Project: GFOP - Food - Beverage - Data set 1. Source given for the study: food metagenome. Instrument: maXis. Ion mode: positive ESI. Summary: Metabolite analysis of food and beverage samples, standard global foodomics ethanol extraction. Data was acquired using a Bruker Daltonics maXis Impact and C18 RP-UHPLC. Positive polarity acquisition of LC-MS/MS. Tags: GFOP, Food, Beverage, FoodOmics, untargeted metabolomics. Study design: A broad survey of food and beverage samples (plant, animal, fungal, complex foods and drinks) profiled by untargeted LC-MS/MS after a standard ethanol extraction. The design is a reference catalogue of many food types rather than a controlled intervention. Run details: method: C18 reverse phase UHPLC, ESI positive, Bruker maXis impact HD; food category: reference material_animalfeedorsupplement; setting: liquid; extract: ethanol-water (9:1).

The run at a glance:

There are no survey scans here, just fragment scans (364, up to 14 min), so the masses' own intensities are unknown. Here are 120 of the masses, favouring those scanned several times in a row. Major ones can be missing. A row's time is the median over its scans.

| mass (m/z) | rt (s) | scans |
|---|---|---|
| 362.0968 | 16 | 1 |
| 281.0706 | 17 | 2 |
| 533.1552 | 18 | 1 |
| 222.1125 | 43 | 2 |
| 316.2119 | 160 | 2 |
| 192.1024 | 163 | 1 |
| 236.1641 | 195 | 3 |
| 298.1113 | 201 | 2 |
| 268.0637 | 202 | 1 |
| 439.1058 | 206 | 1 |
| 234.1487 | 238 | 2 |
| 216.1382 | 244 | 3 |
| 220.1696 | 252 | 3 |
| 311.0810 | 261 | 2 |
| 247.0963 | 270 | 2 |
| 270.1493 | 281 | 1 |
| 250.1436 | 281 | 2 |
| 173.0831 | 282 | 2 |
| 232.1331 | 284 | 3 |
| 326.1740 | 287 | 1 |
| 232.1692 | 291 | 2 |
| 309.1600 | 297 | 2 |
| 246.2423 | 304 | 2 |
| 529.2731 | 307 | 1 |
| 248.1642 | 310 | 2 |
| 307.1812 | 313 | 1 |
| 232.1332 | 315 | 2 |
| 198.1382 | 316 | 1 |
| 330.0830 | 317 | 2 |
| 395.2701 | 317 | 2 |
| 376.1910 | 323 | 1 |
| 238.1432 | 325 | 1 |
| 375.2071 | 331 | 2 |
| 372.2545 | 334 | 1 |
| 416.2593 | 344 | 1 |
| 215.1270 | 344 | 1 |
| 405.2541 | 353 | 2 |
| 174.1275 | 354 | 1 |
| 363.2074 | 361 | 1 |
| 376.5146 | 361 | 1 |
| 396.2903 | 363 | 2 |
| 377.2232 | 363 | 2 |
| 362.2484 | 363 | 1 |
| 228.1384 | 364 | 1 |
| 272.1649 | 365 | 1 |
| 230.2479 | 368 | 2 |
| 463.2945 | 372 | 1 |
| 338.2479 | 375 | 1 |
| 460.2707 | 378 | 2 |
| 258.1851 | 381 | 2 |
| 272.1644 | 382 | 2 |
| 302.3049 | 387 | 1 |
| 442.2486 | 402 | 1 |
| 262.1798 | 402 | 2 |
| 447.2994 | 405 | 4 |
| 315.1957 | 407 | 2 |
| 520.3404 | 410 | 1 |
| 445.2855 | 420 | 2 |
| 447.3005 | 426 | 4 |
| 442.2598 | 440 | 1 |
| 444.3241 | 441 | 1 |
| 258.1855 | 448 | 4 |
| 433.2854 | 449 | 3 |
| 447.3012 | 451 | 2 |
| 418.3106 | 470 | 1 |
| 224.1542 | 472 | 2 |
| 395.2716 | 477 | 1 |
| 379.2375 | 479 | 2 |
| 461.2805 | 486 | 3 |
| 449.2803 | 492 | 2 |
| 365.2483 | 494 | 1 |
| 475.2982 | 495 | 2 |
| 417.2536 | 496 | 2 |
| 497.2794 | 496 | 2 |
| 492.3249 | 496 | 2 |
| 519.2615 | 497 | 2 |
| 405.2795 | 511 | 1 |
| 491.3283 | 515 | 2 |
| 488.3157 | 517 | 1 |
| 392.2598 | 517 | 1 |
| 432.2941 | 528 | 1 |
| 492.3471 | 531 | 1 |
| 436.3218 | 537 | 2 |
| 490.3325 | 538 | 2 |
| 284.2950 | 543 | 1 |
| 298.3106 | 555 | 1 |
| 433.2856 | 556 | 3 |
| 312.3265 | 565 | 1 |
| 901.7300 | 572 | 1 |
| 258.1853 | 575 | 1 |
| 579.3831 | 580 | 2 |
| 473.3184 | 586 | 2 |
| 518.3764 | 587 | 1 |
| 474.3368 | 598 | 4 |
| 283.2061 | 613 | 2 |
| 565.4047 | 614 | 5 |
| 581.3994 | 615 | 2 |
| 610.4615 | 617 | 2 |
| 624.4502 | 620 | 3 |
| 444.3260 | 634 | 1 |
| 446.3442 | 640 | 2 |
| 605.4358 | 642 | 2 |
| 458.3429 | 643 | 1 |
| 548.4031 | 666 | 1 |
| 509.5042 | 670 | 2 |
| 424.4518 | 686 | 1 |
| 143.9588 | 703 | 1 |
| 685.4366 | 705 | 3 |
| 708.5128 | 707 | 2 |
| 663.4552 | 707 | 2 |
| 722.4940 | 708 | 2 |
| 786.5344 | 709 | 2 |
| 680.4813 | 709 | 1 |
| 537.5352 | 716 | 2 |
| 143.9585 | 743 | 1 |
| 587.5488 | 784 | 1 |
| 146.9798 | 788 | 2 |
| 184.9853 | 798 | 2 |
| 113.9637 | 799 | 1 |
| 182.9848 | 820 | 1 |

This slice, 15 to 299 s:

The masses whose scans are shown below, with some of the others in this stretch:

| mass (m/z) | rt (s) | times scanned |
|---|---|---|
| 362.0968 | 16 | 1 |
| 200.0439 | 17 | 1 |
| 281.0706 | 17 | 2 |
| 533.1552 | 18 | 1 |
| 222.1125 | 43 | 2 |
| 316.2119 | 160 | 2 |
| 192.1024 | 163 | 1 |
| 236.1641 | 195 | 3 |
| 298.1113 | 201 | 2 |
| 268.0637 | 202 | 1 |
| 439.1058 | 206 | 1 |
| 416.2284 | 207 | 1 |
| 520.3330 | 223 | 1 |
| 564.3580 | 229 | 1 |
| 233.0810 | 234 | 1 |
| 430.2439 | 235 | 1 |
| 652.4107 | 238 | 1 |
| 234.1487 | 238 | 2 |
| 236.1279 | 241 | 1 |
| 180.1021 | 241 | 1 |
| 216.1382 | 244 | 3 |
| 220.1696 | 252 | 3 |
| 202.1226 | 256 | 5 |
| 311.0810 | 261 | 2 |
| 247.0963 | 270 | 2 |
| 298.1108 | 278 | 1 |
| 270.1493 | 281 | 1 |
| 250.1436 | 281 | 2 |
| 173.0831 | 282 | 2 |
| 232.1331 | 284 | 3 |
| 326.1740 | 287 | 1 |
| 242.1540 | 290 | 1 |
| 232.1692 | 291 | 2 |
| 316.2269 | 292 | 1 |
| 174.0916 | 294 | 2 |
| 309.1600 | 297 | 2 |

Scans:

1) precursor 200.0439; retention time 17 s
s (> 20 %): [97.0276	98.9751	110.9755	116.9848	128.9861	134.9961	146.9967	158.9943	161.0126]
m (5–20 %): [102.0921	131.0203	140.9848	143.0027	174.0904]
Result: Likely calcium adduct ion: CaC4H13N2O3Na+.

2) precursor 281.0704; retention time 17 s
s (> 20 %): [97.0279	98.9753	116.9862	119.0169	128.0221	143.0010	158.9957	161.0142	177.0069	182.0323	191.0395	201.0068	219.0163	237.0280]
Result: Likely calcium adduct ion: CaC12H17O5+.

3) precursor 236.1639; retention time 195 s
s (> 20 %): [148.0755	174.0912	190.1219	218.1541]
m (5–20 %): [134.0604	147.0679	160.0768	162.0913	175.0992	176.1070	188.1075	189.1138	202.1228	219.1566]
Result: Ion C14H22NO2+, likely [M+H]+ of C14H21NO2; structure open.
Peak formulas, by exact mass:
- 218.1541 C14H20NO+ (loss of H2O)
- 202.1228 C13H16NO+
- 190.1219 C12H16NO+ (loss of C2H6O)
- 189.1138 C12H15NO+•
- 188.1075 C12H14NO+
- 176.1070 C11H14NO+ (loss of C3H8O)
- 174.0912 C11H12NO+
- 162.0913 C10H12NO+ (loss of C4H10O)
- 148.0755 C9H10NO+ (loss of C5H12O)
- 134.0604 C8H8NO+

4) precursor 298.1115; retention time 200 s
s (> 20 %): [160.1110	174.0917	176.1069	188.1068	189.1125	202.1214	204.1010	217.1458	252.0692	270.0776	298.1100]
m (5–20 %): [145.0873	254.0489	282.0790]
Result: Tentative composition C14H20NO4S+.
Peak formulas, by exact mass:
- 298.1100 C14H20NO4S+ (precursor)
- 282.0790 C13H16NO4S+ (loss of CH4)
- 270.0776 C12H16NO4S+ (loss of C2H4)
- 254.0489 C11H12NO4S+ (loss of C3H8)
- 252.0692 C12H14NO3S+ (loss of C2H6O)
- 217.1458 C14H19NO+•
- 204.1010 C12H14NO2+ (loss of C2H6O2S)
- 202.1214 C13H16NO+ (loss of CH4O3S)
- 188.1068 C12H14NO+
- 176.1069 C11H14NO+
- 174.0917 C11H12NO+
- 160.1110 C11H14N+

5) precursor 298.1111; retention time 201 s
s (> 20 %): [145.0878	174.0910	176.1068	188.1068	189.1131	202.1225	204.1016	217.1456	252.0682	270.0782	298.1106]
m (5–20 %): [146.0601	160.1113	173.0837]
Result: Tentative composition C14H20NO4S+.
Peak formulas, by exact mass:
- 298.1106 C14H20NO4S+ (precursor)
- 270.0782 C12H16NO4S+ (loss of C2H4)
- 252.0682 C12H14NO3S+ (loss of C2H6O)
- 217.1456 C14H19NO+•
- 204.1016 C12H14NO2+ (loss of C2H6O2S)
- 202.1225 C13H16NO+ (loss of CH4O3S)
- 188.1068 C12H14NO+
- 176.1068 C11H14NO+
- 174.0910 C11H12NO+
- 173.0837 C11H11NO+•
- 160.1113 C11H14N+
- 146.0601 C9H8NO+
- 145.0878 C10H11N+•

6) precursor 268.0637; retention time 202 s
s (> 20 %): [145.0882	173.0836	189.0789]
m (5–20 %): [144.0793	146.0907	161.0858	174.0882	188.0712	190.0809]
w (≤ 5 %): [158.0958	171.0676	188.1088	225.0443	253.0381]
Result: Formula candidates: C12H14NO4S+, score 0.85. If right, neutral C12H13NO4S, [M+H]+. Under C12H14NO4S+: fragment formulas: 188.0712 C11H10NO2+, 158.0958 C11H12N+.

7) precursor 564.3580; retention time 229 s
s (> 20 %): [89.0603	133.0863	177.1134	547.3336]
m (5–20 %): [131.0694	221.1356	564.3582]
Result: Best structure, with high confidence: dodecaethylene glycol, OCCOCCOCCOCCOCCOCCOCCOCCOCCOCCOCCOCCO (C24H50O13, [M+NH4]+). Class: Organooxygen compounds.
Peak formulas, by exact mass:
- 564.3582 C24H54NO13+ (precursor)
- 547.3336 C24H51O13+ (loss of NH3)
- 133.0863 C6H13O3+ (*CCOCCOCCO)
- 131.0694 C6H11O3+
- 89.0603 C4H9O2+ (*CCOCCO)
Possible structures for C24H50O13 [M+NH4]+ (probability):
- dodecaethylene glycol, OCCOCCOCCOCCOCCOCCOCCOCCOCCOCCOCCOCCO: 0.95
- something else: 0.05

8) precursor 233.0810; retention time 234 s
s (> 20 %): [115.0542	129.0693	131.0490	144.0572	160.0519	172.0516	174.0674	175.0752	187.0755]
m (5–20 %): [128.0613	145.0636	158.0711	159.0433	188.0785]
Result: Ion C13H13O4+, likely [M+H]+ of C13H12O4; structure open.
Peak formulas, by exact mass:
- 187.0755 C12H11O2+ (loss of CH2O2)
- 175.0752 C11H11O2+ (loss of C2H2O2)
- 174.0674 C11H10O2+•
- 172.0516 C11H8O2+•
- 160.0519 C10H8O2+•
- 159.0433 C10H7O2+ (loss of C3H6O2)
- 145.0636 C10H9O+ (loss of C3H4O3)
- 144.0572 C10H8O+•
- 131.0490 C9H7O+
- 129.0693 C10H9+
- 128.0613 C10H8+•
- 115.0542 C9H7+

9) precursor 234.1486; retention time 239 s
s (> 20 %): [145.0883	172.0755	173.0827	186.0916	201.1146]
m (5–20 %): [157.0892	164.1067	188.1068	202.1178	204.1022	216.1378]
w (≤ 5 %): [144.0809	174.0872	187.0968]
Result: Composition C14H20NO2+; not identified further. Class: Indoles and derivatives.
Peak formulas, by exact mass:
- 216.1378 C14H18NO+ (loss of H2O)
- 204.1022 C12H14NO2+ (loss of C2H6)
- 201.1146 C13H15NO+•
- 188.1068 C12H14NO+ (loss of C2H6O)
- 186.0916 C12H12NO+
- 173.0827 C11H11NO+•
- 172.0755 C11H10NO+
- 164.1067 C10H14NO+ (loss of C4H6O)
- 157.0892 C11H11N+•
- 145.0883 C10H11N+•
- 144.0809 C10H10N+ (loss of C4H10O2)

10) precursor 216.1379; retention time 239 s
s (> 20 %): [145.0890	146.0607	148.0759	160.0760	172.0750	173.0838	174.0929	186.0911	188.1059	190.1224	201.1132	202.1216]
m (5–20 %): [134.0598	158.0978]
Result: Composition C14H18NO+; not identified further.
Peak formulas, by exact mass:
- 202.1216 C13H16NO+ (loss of CH2)
- 190.1224 C12H16NO+ (loss of C2H2)
- 188.1059 C12H14NO+ (loss of C2H4)
- 186.0911 C12H12NO+ (loss of C2H6)
- 173.0838 C11H11NO+•
- 172.0750 C11H10NO+ (loss of C3H8)
- 160.0760 C10H10NO+ (loss of C4H8)
- 148.0759 C9H10NO+ (loss of C5H8)
- 146.0607 C9H8NO+ (loss of C5H10)
- 145.0890 C10H11N+•
- 134.0598 C8H8NO+ (loss of C6H10)

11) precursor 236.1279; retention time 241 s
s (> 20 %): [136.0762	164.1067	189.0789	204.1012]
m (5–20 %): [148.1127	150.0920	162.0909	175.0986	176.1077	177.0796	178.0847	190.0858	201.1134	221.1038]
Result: Ion C13H18NO3+, likely [M+H]+ of C13H17NO3; structure open.
Peak formulas, by exact mass:
- 221.1038 C12H15NO3+•
- 204.1012 C12H14NO2+ (loss of CH4O)
- 201.1134 C13H15NO+•
- 190.0858 C11H12NO2+ (loss of C2H6O)
- 189.0789 C11H11NO2+•
- 176.1077 C11H14NO+ (loss of C2H4O2)
- 175.0986 C11H13NO+•
- 164.1067 C10H14NO+ (loss of C3H4O2)
- 162.0909 C10H12NO+ (loss of C3H6O2)
- 150.0920 C9H12NO+ (loss of C4H6O2)
- 148.1127 C10H14N+ (loss of C3H4O3)
- 136.0762 C8H10NO+

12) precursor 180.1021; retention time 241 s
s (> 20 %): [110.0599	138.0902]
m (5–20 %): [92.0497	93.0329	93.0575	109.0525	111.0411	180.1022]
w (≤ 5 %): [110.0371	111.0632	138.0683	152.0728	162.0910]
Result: Ion C10H14NO2+, likely [M+H]+ of C10H13NO2; structure open.
Peak formulas, by exact mass:
- 180.1022 C10H14NO2+ (precursor)
- 162.0910 C10H12NO+ (loss of H2O)
- 138.0902 C8H12NO+ (loss of C2H2O)
- 110.0599 C6H8NO+ (loss of C4H6O)
- 93.0329 C6H5O+ (loss of C4H9NO)
- 92.0497 C6H6N+ (loss of C4H8O2)
Possible structures for C10H13NO2 [M+H]+ (probability):
- phenacetin, CCOc1ccc(NC(C)=O)cc1: 0.34
- something else: 0.66

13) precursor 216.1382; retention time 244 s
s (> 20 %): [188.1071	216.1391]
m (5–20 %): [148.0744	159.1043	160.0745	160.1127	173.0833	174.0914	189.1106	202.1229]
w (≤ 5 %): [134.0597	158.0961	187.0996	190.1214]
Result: Composition C14H18NO+; not identified further. Class: Quinolines and derivatives.
Peak formulas, by exact mass:
- 216.1391 C14H18NO+ (precursor)
- 202.1229 C13H16NO+ (loss of CH2)
- 188.1071 C12H14NO+ (loss of C2H4)
- 174.0914 C11H12NO+ (loss of C3H6)
- 173.0833 C11H11NO+•
- 160.1127 C11H14N+ (loss of C3H4O)
- 160.0745 C10H10NO+ (loss of C4H8)
- 159.1043 C11H13N+•
- 158.0961 C11H12N+ (loss of C3H6O)
Possible structures for C14H17NO [M+H]+ (probability):
- 6-ethoxy-2,3,4-trimethylquinoline, CCOc1ccc2nc(C)c(C)c(C)c2c1: 0.36
- 6-ethoxy-2,4,8-trimethylquinoline, CCOc1cc(C)c2nc(C)cc(C)c2c1: 0.19
- something else: 0.45

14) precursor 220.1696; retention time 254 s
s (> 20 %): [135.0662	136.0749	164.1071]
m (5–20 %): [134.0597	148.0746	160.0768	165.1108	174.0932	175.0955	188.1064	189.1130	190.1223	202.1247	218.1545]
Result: Tentatively 6-Ethoxy-2,3,4-trimethyl-1,2,3,4-tetrahydroquinoline, CCOc1ccc2c(c1)C(C)CC(C)(C)N2 or a related isomer (C14H21NO, [M+H]+).
Peak formulas, by exact mass:
- 190.1223 C12H16NO+ (loss of C2H6)
- 164.1071 C10H14NO+ (loss of C4H8)
- 148.0746 C9H10NO+ (loss of C5H12)
- 136.0749 C8H10NO+ (loss of C6H12)
- 134.0597 C8H8NO+ (loss of C6H14)
Possible structures for C14H21NO [M+H]+ (probability):
- 6-Ethoxy-2,3,4-trimethyl-1,2,3,4-tetrahydroquinoline, CCOc1ccc2c(c1)C(C)CC(C)(C)N2: 0.37
- 1-ethyl-2,2,4-trimethyl-3,4-dihydroquinolin-7-ol, CCN1c2cc(O)ccc2C(C)CC1(C)C: 0.03
- 8-ethoxy-2,2,4-trimethyl-3,4-dihydro-1H-quinoline, CCOc1cccc2c1NC(C)(C)CC2C: 0.03
- something else: 0.57

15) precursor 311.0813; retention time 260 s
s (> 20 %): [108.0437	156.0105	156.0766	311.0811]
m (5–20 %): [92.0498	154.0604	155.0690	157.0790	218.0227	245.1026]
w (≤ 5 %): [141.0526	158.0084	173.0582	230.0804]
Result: [M+H]+ of C12H14N4O4S, probably Sulfadimethoxine, COc1cc(NS(=O)(=O)c2ccc(N)cc2)nc(OC)n1. Class: Benzene and substituted derivatives.
Peak formulas, by exact mass:
- 311.0811 C12H15N4O4S+ (precursor)
- 245.1026 C12H13N4O2+ (loss of H2O2S)
- 218.0227 C6H8N3O4S+ (*S(=O)(=O)Nc1cc(OC)nc(OC)n1)
- 156.0766 C6H10N3O2+ (*Nc1cc(OC)nc(OC)n1)
- 156.0105 C6H6NO2S+ (*S(=O)(=O)c1ccc(N)cc1)
- 154.0604 C6H8N3O2+ (*Nc1cc(OC)nc(OC)n1)
- 108.0437 C6H6NO+
- 92.0498 C6H6N+ (*c1ccc(N)cc1)
Possible structures for C12H14N4O4S [M+H]+ (probability):
- Sulfadimethoxine, COc1cc(NS(=O)(=O)c2ccc(N)cc2)nc(OC)n1: 0.79
- sulphamoprine, COc1cc(OC)nc(NS(=O)(=O)c2ccc(N)cc2)n1: 0.09
- Sulfadoxine, COc1ncnc(NS(=O)(=O)c2ccc(N)cc2)c1OC: 0.05
- something else: 0.07

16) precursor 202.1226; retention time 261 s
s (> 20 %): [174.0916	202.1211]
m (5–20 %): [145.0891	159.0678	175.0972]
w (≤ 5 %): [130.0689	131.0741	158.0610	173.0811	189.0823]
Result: [M+H]+ of C13H15NO; best candidate, uncertain: 6-ethoxy-2,4-dimethylquinoline, CCOc1ccc2nc(C)cc(C)c2c1. Class: Quinolines and derivatives.
Peak formulas, by exact mass:
- 202.1211 C13H16NO+ (precursor)
- 174.0916 C11H12NO+ (loss of C2H4)
- 145.0891 C10H11N+•
Possible structures for C13H15NO [M+H]+ (probability):
- 6-ethoxy-2,4-dimethylquinoline, CCOc1ccc2nc(C)cc(C)c2c1: 0.68
- something else: 0.32

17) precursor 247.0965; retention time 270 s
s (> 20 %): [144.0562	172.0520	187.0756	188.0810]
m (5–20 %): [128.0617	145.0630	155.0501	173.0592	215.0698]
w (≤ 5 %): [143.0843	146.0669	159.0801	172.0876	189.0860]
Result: Composition C14H15O4+; not identified further.
Peak formulas, by exact mass:
- 215.0698 C13H11O3+ (loss of CH4O)
- 187.0756 C12H11O2+ (loss of C2H4O2)
- 173.0592 C11H9O2+ (loss of C3H6O2)
- 172.0520 C11H8O2+•
- 144.0562 C10H8O+•

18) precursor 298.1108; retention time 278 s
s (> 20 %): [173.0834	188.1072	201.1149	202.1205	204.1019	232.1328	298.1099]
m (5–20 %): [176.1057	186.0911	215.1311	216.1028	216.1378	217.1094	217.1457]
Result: Tentative composition C14H20NO4S+.
Peak formulas, by exact mass:
- 298.1099 C14H20NO4S+ (precursor)
- 232.1328 C14H18NO2+ (loss of H2O2S)
- 217.1457 C14H19NO+•
- 217.1094 C13H15NO2+•
- 216.1378 C14H18NO+ (loss of H2O3S)
- 216.1028 C13H14NO2+
- 215.1311 C14H17NO+•
- 204.1019 C12H14NO2+ (loss of C2H6O2S)
- 201.1149 C13H15NO+•
- 188.1072 C12H14NO+
- 186.0911 C12H12NO+
- 173.0834 C11H11NO+•

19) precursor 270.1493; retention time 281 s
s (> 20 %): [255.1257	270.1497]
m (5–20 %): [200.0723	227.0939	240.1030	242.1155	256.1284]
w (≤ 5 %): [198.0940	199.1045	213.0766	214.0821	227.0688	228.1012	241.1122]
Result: Formula candidates: C17H20NO2+, score 0.92. If right, neutral C17H19NO2, [M+H]+.

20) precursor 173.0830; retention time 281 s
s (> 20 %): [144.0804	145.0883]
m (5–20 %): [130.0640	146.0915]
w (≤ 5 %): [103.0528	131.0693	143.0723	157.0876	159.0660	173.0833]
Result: Losses from the precursor: CO to 145.0883. Small ions: 144.0804 C10H10N+.

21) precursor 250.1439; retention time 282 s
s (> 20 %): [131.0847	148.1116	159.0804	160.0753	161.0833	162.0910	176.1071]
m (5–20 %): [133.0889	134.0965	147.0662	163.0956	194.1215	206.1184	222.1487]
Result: Composition C14H20NO3+; not identified further.
Peak formulas, by exact mass:
- 222.1487 C13H20NO2+ (loss of CO)
- 206.1184 C12H16NO2+ (loss of C2H4O)
- 176.1071 C11H14NO+ (loss of C3H6O2)
- 162.0910 C10H12NO+ (loss of C4H8O2)
- 161.0833 C10H11NO+•
- 160.0753 C10H10NO+ (loss of C4H10O2)
- 159.0804 C11H11O+ (loss of C3H9NO2)
- 148.1116 C10H14N+
- 134.0965 C9H12N+
- 131.0847 C10H11+

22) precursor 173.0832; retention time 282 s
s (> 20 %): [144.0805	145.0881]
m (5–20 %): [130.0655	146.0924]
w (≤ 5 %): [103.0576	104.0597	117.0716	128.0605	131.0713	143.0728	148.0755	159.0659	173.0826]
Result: Losses from the precursor: CO to 145.0881. Small ions: 144.0805 C10H10N+, 130.0655 C9H8N+.

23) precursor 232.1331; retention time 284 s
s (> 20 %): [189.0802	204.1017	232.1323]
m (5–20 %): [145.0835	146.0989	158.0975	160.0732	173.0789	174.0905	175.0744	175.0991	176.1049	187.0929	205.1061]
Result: Ion C14H18NO2+, likely [M+H]+ of C14H17NO2; structure open. A better scan would help confirm this.
Peak formulas, by exact mass:
- 232.1323 C14H18NO2+ (precursor)
- 204.1017 C12H14NO2+ (loss of C2H4)
- 175.0991 C11H13NO+•
- 175.0744 C11H11O2+ (loss of C3H7N)
- 174.0905 C11H12NO+ (loss of C3H6O)

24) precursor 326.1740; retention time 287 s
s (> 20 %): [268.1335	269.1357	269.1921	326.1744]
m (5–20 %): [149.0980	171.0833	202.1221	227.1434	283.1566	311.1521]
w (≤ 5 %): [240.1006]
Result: Tentative composition C20H24NO3+.
Peak formulas, by exact mass:
- 326.1744 C20H24NO3+ (precursor)
- 311.1521 C19H21NO3+•
- 268.1335 C17H18NO2+ (loss of C3H6O)
- 240.1006 C15H14NO2+ (loss of C5H10O)
- 227.1434 C16H19O+ (loss of C4H5NO2)
- 202.1221 C13H16NO+

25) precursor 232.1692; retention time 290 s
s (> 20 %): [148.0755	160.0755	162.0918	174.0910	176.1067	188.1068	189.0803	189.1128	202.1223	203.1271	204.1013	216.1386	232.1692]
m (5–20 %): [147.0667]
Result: Ion C15H22NO+, likely [M+H]+ of C15H21NO; structure open.
Peak formulas, by exact mass:
- 232.1692 C15H22NO+ (precursor)
- 216.1386 C14H18NO+ (loss of CH4)
- 202.1223 C13H16NO+ (loss of C2H6)
- 188.1068 C12H14NO+ (loss of C3H8)
- 176.1067 C11H14NO+ (loss of C4H8)
- 174.0910 C11H12NO+ (loss of C4H10)
- 162.0918 C10H12NO+ (loss of C5H10)
- 160.0755 C10H10NO+ (loss of C5H12)
- 148.0755 C9H10NO+ (loss of C6H12)
Possible structures for C15H21NO [M+H]+ (probability):
- 6-ethoxy-1,2,2,4-tetramethylquinoline, CCOc1ccc2c(c1)C(C)=CC(C)(C)N2C: 0.11
- something else: 0.89

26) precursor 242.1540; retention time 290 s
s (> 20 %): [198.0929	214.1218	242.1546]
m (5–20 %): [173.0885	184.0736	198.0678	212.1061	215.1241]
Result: Composition C16H20NO+; not identified further.
Peak formulas, by exact mass:
- 242.1546 C16H20NO+ (precursor)
- 214.1218 C14H16NO+ (loss of C2H4)
- 212.1061 C14H14NO+ (loss of C2H6)

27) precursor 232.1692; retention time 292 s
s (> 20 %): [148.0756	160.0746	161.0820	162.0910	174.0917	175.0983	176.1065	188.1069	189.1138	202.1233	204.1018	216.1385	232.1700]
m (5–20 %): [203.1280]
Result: Ion C15H22NO+, likely [M+H]+ of C15H21NO; structure open.
Peak formulas, by exact mass:
- 232.1700 C15H22NO+ (precursor)
- 216.1385 C14H18NO+ (loss of CH4)
- 202.1233 C13H16NO+ (loss of C2H6)
- 189.1138 C12H15NO+•
- 188.1069 C12H14NO+ (loss of C3H8)
- 176.1065 C11H14NO+ (loss of C4H8)
- 175.0983 C11H13NO+•
- 174.0917 C11H12NO+ (loss of C4H10)
- 162.0910 C10H12NO+ (loss of C5H10)
- 160.0746 C10H10NO+ (loss of C5H12)
- 148.0756 C9H10NO+ (loss of C6H12)
Possible structures for C15H21NO [M+H]+ (probability):
- 6-ethoxy-1,2,2,4-tetramethylquinoline, CCOc1ccc2c(c1)C(C)=CC(C)(C)N2C: 0.11
- something else: 0.89

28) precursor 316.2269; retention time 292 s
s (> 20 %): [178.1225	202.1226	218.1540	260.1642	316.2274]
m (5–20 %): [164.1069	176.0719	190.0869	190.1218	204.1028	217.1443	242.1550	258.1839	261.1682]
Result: Ion C20H30NO2+, likely [M+H]+ of C20H29NO2; structure open.
Peak formulas, by exact mass:
- 316.2274 C20H30NO2+ (precursor)
- 260.1642 C16H22NO2+ (loss of C4H8)
- 258.1839 C17H24NO+ (loss of C3H6O)
- 242.1550 C16H20NO+ (loss of C4H10O)
- 218.1540 C14H20NO+ (loss of C6H10O)
- 204.1028 C12H14NO2+
- 202.1226 C13H16NO+
- 190.1218 C12H16NO+
- 190.0869 C11H12NO2+
- 178.1225 C11H16NO+
- 164.1069 C10H14NO+

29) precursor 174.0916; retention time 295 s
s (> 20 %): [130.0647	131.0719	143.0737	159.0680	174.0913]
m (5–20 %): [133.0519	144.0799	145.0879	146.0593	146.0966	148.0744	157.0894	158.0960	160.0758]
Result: Composition C11H12NO+; not identified further. A better scan would help confirm this.
Peak formulas, by exact mass:
- 174.0913 C11H12NO+ (precursor)
- 160.0758 C10H10NO+ (loss of CH2)
- 159.0680 C10H9NO+•
- 157.0894 C11H11N+•
- 146.0966 C10H12N+ (loss of CO)
- 146.0593 C9H8NO+ (loss of C2H4)
- 145.0879 C10H11N+•
- 144.0799 C10H10N+ (loss of CH2O)
- 143.0737 C10H9N+•
- 133.0519 C8H7NO+•
- 131.0719 C9H9N+•
- 130.0647 C9H8N+ (loss of C2H4O)

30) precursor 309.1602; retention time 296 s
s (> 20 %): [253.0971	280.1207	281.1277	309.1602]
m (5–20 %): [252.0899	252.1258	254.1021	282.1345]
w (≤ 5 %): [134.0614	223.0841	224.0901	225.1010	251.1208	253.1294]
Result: Ion C19H21N2O2+, likely [M+H]+ of C19H20N2O2; structure open.
Peak formulas, by exact mass:
- 309.1602 C19H21N2O2+ (precursor)
- 282.1345 C17H18N2O2+•
- 281.1277 C17H17N2O2+ (loss of C2H4)
- 280.1207 C17H16N2O2+•
- 253.0971 C15H13N2O2+ (loss of C4H8)
- 252.1258 C16H16N2O+•
- 252.0899 C15H12N2O2+•

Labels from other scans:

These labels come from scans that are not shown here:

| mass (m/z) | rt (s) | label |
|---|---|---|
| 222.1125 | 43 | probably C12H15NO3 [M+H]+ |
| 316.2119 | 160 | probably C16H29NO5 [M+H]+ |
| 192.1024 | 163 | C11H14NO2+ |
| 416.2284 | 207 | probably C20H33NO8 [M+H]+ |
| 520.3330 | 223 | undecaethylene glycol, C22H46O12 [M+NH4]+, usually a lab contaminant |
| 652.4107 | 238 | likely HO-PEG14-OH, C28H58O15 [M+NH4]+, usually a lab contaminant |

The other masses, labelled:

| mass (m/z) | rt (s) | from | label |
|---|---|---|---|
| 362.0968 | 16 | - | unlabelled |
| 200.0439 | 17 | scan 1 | probably a calcium adduct ion |
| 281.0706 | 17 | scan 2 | probably a calcium adduct ion |
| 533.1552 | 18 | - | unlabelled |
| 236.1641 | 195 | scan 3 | probably C14H21NO2 [M+H]+ |
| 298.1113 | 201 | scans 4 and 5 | tentatively C14H20NO4S+ |
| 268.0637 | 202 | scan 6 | unlabelled |
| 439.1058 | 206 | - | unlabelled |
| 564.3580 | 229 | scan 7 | dodecaethylene glycol, C24H50O13 [M+NH4]+, usually a lab contaminant |
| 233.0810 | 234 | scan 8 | probably C13H12O4 [M+H]+ |
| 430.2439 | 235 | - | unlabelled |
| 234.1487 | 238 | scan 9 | C14H20NO2+ |
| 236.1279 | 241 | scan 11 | probably C13H17NO3 [M+H]+ |
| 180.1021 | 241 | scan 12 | probably C10H13NO2 [M+H]+ |
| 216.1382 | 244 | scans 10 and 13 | C14H18NO+ |
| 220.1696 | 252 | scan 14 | tentatively 6-Ethoxy-2,3,4-trimethyl-1,2,3,4-tetrahydroquinoline or an isomer, C14H21NO [M+H]+, usually a lab contaminant |
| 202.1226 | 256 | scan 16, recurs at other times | tentatively 6-ethoxy-2,4-dimethylquinoline, C13H15NO [M+H]+ (perhaps background, or a peak's tail) |
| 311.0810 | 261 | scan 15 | likely Sulfadimethoxine, C12H14N4O4S [M+H]+, often an added standard |
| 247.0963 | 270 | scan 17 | C14H15O4+ |
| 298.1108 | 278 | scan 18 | tentatively C14H20NO4S+ |
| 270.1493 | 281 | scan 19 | unlabelled |
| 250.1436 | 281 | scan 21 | C14H20NO3+ |
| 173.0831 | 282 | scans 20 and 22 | unlabelled |
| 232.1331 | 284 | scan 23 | probably C14H17NO2 [M+H]+ |
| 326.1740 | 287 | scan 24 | tentatively C20H24NO3+ |
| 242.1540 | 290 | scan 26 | C16H20NO+ |
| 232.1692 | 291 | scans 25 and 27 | probably C15H21NO [M+H]+ |
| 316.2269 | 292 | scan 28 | probably C20H29NO2 [M+H]+ |
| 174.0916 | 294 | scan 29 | probably C11H12NO+ |
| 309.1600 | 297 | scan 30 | probably C19H20N2O2 [M+H]+ |